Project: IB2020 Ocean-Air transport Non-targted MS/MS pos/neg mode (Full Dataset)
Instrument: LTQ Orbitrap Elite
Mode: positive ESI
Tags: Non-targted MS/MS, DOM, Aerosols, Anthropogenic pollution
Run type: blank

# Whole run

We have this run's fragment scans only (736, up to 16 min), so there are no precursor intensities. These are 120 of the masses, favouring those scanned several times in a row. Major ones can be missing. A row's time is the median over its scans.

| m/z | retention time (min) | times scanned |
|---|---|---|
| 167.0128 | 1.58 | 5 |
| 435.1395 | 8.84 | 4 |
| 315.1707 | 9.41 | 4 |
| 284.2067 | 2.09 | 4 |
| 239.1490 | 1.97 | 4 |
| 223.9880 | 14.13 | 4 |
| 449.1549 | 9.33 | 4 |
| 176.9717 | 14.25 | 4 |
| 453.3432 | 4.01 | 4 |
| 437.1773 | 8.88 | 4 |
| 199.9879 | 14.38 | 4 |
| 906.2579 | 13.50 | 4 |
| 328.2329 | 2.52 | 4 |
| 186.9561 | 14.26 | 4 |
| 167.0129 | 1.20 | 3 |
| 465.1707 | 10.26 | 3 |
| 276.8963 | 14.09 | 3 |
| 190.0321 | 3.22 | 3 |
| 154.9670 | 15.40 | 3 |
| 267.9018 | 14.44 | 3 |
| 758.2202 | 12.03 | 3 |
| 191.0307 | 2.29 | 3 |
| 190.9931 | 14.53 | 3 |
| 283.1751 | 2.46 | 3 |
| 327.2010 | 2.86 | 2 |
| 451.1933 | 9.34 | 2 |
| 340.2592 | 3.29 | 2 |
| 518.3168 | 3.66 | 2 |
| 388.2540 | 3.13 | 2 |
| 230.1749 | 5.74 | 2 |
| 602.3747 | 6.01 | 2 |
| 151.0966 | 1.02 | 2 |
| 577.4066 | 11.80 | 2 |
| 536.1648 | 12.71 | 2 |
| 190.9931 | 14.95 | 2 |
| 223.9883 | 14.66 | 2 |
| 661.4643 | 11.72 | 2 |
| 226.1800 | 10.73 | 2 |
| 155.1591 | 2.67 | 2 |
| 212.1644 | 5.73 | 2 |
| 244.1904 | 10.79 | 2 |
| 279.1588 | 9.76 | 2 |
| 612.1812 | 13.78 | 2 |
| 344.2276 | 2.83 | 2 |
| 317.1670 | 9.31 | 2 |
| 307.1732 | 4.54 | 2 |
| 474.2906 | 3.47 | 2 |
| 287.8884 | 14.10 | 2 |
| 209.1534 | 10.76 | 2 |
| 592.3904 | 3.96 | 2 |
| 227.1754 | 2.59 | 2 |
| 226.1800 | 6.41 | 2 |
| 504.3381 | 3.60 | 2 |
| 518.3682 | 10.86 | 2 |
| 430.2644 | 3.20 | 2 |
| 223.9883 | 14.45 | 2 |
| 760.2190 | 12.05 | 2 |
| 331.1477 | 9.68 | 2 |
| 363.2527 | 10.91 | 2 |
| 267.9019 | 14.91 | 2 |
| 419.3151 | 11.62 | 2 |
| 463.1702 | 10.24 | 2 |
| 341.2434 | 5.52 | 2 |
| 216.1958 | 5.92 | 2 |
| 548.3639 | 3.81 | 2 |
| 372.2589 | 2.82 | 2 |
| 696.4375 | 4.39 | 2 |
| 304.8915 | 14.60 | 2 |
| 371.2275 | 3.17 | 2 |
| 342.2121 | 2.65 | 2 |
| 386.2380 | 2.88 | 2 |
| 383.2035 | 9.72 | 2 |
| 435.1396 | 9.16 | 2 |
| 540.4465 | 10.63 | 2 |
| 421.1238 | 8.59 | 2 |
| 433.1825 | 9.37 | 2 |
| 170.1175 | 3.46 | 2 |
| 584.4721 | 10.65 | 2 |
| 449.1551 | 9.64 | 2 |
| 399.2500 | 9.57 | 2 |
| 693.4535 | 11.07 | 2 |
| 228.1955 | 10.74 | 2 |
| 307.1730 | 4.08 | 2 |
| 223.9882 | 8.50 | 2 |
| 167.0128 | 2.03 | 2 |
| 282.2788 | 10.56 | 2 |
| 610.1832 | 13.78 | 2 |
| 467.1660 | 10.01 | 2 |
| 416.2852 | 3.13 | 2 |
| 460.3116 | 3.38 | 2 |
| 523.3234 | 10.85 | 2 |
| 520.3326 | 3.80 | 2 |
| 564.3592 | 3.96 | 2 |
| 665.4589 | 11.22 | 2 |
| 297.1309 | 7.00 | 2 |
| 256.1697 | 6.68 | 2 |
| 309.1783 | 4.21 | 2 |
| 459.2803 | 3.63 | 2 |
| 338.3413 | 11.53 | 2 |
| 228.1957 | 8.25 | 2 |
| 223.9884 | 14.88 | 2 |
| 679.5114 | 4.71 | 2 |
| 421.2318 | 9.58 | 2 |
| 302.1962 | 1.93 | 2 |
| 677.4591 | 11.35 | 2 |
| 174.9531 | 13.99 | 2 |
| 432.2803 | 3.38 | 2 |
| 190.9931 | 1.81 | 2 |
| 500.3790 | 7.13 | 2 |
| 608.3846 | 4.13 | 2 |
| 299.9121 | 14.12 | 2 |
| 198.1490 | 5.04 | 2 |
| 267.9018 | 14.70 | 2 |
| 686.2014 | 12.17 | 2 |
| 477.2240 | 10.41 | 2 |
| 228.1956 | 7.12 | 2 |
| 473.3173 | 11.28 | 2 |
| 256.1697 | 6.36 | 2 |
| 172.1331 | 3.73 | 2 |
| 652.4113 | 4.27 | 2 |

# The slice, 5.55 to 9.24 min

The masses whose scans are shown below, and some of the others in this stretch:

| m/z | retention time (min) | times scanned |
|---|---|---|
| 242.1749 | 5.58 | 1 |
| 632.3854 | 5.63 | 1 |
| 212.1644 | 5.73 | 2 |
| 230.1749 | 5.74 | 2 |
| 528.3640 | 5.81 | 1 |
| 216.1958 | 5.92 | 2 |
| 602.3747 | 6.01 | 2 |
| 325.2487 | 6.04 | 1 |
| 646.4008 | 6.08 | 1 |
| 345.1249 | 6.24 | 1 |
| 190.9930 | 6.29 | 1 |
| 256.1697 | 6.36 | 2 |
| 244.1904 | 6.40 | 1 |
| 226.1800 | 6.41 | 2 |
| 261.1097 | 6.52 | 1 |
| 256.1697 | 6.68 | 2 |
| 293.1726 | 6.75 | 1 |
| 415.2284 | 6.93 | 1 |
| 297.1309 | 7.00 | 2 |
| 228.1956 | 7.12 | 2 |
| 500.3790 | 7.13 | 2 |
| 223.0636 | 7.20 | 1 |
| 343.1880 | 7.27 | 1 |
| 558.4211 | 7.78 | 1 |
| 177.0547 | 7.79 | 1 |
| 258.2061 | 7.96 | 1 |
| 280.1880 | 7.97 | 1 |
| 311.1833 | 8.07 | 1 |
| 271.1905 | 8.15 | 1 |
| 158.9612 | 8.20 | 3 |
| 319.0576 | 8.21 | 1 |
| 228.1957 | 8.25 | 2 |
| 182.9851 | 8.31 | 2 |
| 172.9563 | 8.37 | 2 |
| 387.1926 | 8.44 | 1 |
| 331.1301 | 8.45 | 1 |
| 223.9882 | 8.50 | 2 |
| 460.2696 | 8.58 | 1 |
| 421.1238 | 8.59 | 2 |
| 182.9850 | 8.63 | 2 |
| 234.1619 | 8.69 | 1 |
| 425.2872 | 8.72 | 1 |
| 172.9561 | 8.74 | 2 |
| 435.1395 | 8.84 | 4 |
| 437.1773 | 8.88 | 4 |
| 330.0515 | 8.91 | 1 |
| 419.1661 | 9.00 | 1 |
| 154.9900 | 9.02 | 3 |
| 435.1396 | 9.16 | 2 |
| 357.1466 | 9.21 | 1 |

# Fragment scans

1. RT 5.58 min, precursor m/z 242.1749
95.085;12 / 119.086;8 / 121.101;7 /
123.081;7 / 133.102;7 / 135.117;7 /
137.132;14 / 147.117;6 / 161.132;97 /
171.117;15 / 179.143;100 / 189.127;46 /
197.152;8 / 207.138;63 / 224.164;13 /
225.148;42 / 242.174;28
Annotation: Assigned product ions: 207.138 C13H19O2+, 179.143 C12H19O+, 161.132 C12H17+. Composition C13H24NO3+; not identified further.

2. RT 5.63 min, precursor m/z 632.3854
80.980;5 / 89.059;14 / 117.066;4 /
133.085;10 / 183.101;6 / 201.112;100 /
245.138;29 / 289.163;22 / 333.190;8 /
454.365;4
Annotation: Likely formula C28H54O14 ([M+NH4]+, ion C28H58NO14+).
Ranked candidates for C28H54O14 [M+NH4]+:
O=C(CCCCCCC(=O)OCCOCCOCCOCCOCCO)OCCOCCOCCOCCOCCO (in silico) 0.13
O=C(O)CCCCCCC(=O)OCCOCCOCCOCCOCCOCCOCCOCCOCCOCCO (in silico) 0.06
none of these 0.81

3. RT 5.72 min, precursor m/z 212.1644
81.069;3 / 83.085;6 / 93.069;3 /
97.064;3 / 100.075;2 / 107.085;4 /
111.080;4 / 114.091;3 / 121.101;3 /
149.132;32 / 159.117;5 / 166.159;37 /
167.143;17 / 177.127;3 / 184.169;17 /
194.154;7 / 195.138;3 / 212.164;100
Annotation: Fragment formulas: 167.143 C11H19O+, 166.159 C11H20N+, 149.132 C11H17+. Composition C12H22NO2+; not identified further.

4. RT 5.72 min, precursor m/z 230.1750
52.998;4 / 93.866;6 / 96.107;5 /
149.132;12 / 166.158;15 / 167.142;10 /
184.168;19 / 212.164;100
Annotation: Assigned product ions: 212.164 C12H22NO2+, 184.168 C11H22NO+, 166.158 C11H20N+, 149.132 C11H17+. Likely formula C12H23NO3 ([M+H]+, ion C12H24NO3+). Likely class: Fatty Acyls.
Ranked candidates for C12H23NO3 [M+H]+:
12-amino-12-oxododecanoic acid, NC(=O)CCCCCCCCCCC(=O)O (in silico) 0.21
none of these 0.79

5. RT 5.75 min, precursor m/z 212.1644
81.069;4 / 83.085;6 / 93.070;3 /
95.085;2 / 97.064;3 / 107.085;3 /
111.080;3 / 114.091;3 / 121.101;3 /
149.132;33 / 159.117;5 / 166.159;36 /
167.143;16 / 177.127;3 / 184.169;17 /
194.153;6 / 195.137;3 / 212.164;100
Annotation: Elutes with scan 4, and the two masses fit one molecule, C12H23NO3, as [M+H]+ there and [M+H-H2O]+ here. The ion is then C12H22NO2+.

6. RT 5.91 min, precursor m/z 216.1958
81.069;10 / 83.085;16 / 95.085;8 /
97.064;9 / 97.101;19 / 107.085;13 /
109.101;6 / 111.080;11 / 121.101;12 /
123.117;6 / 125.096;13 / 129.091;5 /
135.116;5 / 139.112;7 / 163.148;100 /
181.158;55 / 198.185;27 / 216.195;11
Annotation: Peaks explained: 198.185 C12H24NO+, 181.158 C12H21O+, 163.148 C12H19+, 97.101 C7H13+. Composition C12H26NO2+; not identified further.

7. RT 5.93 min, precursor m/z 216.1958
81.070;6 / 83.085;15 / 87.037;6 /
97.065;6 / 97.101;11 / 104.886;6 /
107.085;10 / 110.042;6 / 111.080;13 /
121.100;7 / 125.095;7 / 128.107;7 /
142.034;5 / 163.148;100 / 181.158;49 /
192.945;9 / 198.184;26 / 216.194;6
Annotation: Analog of 3-hydroxylauric acid (CCCCCCCCCC(O)CC(=O)O); mass difference -0.9840, +HN -O. So [M+H]+ of C12H25NO2. The link is tentative.

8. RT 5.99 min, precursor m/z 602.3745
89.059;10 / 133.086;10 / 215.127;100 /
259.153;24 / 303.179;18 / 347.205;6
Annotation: Assigned ions: 303.179 C15H27O6+, 259.153 C13H23O5+, 215.127 C11H19O4+. Likely formula C27H52O13 ([M+NH4]+, ion C27H56NO13+).
Ranked candidates for C27H52O13 [M+NH4]+:
O=C(O)CCCCCCCC(=O)OCCOCCOCCOCCOCCOCCOCCOCCOCCO (in silico) 0.15
O=C(CCCCCCCC(=O)OCCOCCOCCOCCOCCO)OCCOCCOCCOCCO (in silico) 0.07
none of these 0.78

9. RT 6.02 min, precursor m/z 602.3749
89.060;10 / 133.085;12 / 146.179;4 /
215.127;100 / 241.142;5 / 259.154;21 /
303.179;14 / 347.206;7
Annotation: Likely formula C27H52O13 ([M+NH4]+, ion C27H56NO13+).
Ranked candidates for C27H52O13 [M+NH4]+:
O=C(O)CCCCCCCC(=O)OCCOCCOCCOCCOCCOCCOCCOCCOCCO (in silico) 0.15
O=C(CCCCCCCC(=O)OCCOCCOCCOCCOCCO)OCCOCCOCCOCCO (in silico) 0.07
none of these 0.78

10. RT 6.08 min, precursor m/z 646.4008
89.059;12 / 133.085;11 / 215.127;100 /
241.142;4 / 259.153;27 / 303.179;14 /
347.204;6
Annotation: Fragments: 303.179 C15H27O6+, 259.153 C13H23O5+, 215.127 C11H19O4+. Likely formula C29H56O14 ([M+NH4]+, ion C29H60NO14+).
Ranked candidates for C29H56O14 [M+NH4]+:
O=C(O)CCCCCCCC(=O)OCCOCCOCCOCCOCCOCCOCCOCCOCCOCCO (in silico) 0.16
none of these 0.84

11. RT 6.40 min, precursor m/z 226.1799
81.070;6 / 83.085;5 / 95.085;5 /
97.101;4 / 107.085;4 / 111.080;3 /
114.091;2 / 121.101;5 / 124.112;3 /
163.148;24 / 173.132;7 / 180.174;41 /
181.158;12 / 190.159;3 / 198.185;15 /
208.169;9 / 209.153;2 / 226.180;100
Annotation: Composition C13H24NO2+; not identified further.

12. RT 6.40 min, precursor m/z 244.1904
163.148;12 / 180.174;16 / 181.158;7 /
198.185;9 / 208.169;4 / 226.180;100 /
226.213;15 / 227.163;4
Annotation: Likely formula C13H25NO3 ([M+H]+, ion C13H26NO3+).
Ranked candidates for C13H25NO3 [M+H]+:
13-amino-13-oxotridecanoic acid, NC(=O)CCCCCCCCCCCC(=O)O (in silico) 0.08
N-Undecanoylglycine, CCCCCCCCCCC(=O)NCC(=O)O 0.05
NCCCC(=O)CCCCCCCCC(=O)O (in silico) 0.04
none of these 0.83

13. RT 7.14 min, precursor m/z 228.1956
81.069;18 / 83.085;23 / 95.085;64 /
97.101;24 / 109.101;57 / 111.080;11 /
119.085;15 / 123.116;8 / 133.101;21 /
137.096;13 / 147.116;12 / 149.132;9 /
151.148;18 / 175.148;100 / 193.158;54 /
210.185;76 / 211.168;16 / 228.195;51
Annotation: Assigned product ions: 210.185 C13H24NO+, 175.148 C13H19+, 95.085 C7H11+. Composition C13H26NO2+; not identified further. Likely class: Fatty Acyls.

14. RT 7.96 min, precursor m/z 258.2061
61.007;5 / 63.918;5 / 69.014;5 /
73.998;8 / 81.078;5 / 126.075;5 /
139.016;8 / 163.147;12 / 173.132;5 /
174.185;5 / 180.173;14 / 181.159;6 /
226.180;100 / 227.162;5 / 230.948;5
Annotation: Assigned product ions: 226.180 C13H24NO2+, 181.159 C12H21O+, 180.173 C12H22N+, 163.147 C12H19+. Likely formula C14H27NO3 ([M+H]+, ion C14H28NO3+). Likely class: Fatty Acyls.
Ranked candidates for C14H27NO3 [M+H]+:
COC(=O)CCCCCCCCCCCC(N)=O (in silico) 0.08
14-amino-14-oxotetradecanoic acid, NC(=O)CCCCCCCCCCCCC(=O)O (in silico) 0.03
none of these 0.89

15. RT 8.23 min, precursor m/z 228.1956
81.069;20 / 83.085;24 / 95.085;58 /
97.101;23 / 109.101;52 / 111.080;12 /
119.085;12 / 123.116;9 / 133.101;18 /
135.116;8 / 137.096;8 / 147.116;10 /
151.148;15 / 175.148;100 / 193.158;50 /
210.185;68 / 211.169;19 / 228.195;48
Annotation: Assigned ions: 210.185 C13H24NO+, 193.158 C13H21O+, 175.148 C13H19+, 109.101 C8H13+, 95.085 C7H11+, 83.085 C6H11+. Composition C13H26NO2+; not identified further. Likely class: Fatty Acyls.

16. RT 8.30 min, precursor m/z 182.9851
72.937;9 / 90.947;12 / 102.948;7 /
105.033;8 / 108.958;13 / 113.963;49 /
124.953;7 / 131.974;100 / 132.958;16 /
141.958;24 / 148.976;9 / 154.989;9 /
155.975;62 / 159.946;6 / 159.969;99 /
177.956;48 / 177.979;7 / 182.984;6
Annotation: Likely inorganic or metal-containing ion.

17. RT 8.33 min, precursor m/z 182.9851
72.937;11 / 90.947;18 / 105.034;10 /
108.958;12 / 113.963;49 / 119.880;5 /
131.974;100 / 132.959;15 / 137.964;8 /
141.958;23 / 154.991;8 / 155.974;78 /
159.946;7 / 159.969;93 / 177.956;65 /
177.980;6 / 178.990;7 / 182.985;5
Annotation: Likely inorganic or metal-containing ion.

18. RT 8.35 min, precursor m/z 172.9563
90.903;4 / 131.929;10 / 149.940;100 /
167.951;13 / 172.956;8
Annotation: Likely inorganic or metal-containing ion.

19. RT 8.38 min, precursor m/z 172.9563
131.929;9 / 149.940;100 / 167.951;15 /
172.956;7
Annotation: Likely inorganic or metal-containing ion.

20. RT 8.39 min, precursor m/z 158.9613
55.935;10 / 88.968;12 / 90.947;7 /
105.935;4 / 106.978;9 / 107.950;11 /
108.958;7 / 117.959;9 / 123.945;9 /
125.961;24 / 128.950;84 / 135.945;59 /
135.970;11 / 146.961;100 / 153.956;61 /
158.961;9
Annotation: Likely salt cluster ion.

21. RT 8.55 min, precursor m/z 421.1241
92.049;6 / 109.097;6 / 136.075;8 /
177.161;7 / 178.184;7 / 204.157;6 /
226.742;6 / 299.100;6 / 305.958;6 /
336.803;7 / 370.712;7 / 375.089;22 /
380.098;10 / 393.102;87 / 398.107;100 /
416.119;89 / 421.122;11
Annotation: Unknown.

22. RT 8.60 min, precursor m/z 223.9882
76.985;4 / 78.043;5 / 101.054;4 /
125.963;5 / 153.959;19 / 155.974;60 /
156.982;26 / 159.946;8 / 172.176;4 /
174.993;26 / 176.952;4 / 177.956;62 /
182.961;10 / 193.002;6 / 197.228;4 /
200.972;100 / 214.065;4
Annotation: Likely inorganic or metal-containing ion.

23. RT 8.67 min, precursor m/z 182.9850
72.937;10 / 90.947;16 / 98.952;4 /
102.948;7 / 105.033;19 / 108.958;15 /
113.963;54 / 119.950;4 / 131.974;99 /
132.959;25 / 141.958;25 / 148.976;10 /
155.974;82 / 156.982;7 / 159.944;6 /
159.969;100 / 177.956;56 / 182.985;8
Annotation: Likely inorganic or metal-containing ion.

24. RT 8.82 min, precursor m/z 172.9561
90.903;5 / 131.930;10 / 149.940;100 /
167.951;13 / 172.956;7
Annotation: Likely inorganic or metal-containing ion.

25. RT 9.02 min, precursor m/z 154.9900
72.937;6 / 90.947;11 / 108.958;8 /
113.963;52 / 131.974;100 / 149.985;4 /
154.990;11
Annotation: Likely inorganic or metal-containing ion.

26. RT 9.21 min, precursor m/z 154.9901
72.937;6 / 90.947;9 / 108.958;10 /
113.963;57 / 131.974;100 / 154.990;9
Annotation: Likely inorganic or metal-containing ion.

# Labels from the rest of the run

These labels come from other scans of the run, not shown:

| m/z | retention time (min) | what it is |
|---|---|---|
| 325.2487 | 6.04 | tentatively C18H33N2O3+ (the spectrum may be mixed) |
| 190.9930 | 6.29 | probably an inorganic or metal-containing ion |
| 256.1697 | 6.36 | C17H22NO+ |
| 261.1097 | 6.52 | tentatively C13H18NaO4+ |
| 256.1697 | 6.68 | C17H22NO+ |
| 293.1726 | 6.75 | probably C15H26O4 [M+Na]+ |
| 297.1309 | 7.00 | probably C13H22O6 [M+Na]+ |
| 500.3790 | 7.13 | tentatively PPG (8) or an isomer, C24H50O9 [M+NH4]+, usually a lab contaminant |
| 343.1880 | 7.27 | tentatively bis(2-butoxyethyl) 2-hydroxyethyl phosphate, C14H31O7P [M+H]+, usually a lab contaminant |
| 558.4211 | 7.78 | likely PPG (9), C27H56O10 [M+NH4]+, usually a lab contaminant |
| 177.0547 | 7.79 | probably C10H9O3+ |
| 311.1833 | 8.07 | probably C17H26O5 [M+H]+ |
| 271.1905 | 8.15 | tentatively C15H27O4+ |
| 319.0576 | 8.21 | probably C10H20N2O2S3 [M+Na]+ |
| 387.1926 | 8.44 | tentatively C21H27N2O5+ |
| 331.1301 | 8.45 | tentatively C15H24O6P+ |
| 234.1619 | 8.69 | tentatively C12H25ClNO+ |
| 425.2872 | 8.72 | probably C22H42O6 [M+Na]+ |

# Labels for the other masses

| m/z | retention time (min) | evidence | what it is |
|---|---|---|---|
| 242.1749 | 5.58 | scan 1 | C13H24NO3+ |
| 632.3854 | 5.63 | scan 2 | probably C28H54O14 [M+NH4]+ |
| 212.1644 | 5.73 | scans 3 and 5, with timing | probably [M+H-H2O]+ of the molecule that gives 230.1749 (C12H23NO3) |
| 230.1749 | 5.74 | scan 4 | probably C12H23NO3 [M+H]+ |
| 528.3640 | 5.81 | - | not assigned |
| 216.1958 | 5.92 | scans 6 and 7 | probably C12H25NO2 [M+H]+ |
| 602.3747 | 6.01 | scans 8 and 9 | probably C27H52O13 [M+NH4]+ |
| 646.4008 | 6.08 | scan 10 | probably C29H56O14 [M+NH4]+ |
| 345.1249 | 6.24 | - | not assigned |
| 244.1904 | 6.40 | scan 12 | probably C13H25NO3 [M+H]+ |
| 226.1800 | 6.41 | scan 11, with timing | probably [M+H-H2O]+ of the molecule that gives 244.1904 (C13H25NO3) |
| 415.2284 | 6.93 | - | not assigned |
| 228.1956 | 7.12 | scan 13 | C13H26NO2+ |
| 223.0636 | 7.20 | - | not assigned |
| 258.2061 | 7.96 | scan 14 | probably C14H27NO3 [M+H]+ |
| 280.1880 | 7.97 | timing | probably [M+Na]+ of the molecule that gives 258.2061 (C14H27NO3) |
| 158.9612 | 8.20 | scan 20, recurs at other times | probably a salt cluster ion (perhaps background, or a peak's tail) |
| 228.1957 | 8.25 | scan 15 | C13H26NO2+ |
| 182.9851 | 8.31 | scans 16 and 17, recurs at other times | probably an inorganic or metal-containing ion (perhaps background, or a peak's tail) |
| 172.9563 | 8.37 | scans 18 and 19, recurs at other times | probably an inorganic or metal-containing ion (perhaps background, or a peak's tail) |
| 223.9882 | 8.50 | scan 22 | probably an inorganic or metal-containing ion |
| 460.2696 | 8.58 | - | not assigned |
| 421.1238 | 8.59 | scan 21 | not assigned |
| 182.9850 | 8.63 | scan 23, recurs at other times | probably an inorganic or metal-containing ion (perhaps background, or a peak's tail) |
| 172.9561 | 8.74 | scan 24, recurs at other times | probably an inorganic or metal-containing ion (perhaps background, or a peak's tail) |
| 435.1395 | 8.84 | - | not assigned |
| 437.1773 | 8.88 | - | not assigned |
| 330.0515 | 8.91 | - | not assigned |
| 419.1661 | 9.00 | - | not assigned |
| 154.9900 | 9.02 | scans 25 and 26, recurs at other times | probably an inorganic or metal-containing ion (perhaps background, or a peak's tail) |
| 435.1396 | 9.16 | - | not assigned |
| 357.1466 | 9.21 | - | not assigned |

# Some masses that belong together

- At 5.74 min, 2 masses probably come from one molecule, C12H23NO3: 230.1749 [M+H]+ and 212.1644 [M+H-H2O]+.
- At 6.40 min, 2 masses probably come from one molecule, C13H25NO3: 244.1904 [M+H]+ and 226.1800 [M+H-H2O]+.
- At 7.96 min, 2 masses probably come from one molecule, C14H27NO3: 258.2061 [M+H]+ and 280.1880 [M+Na]+.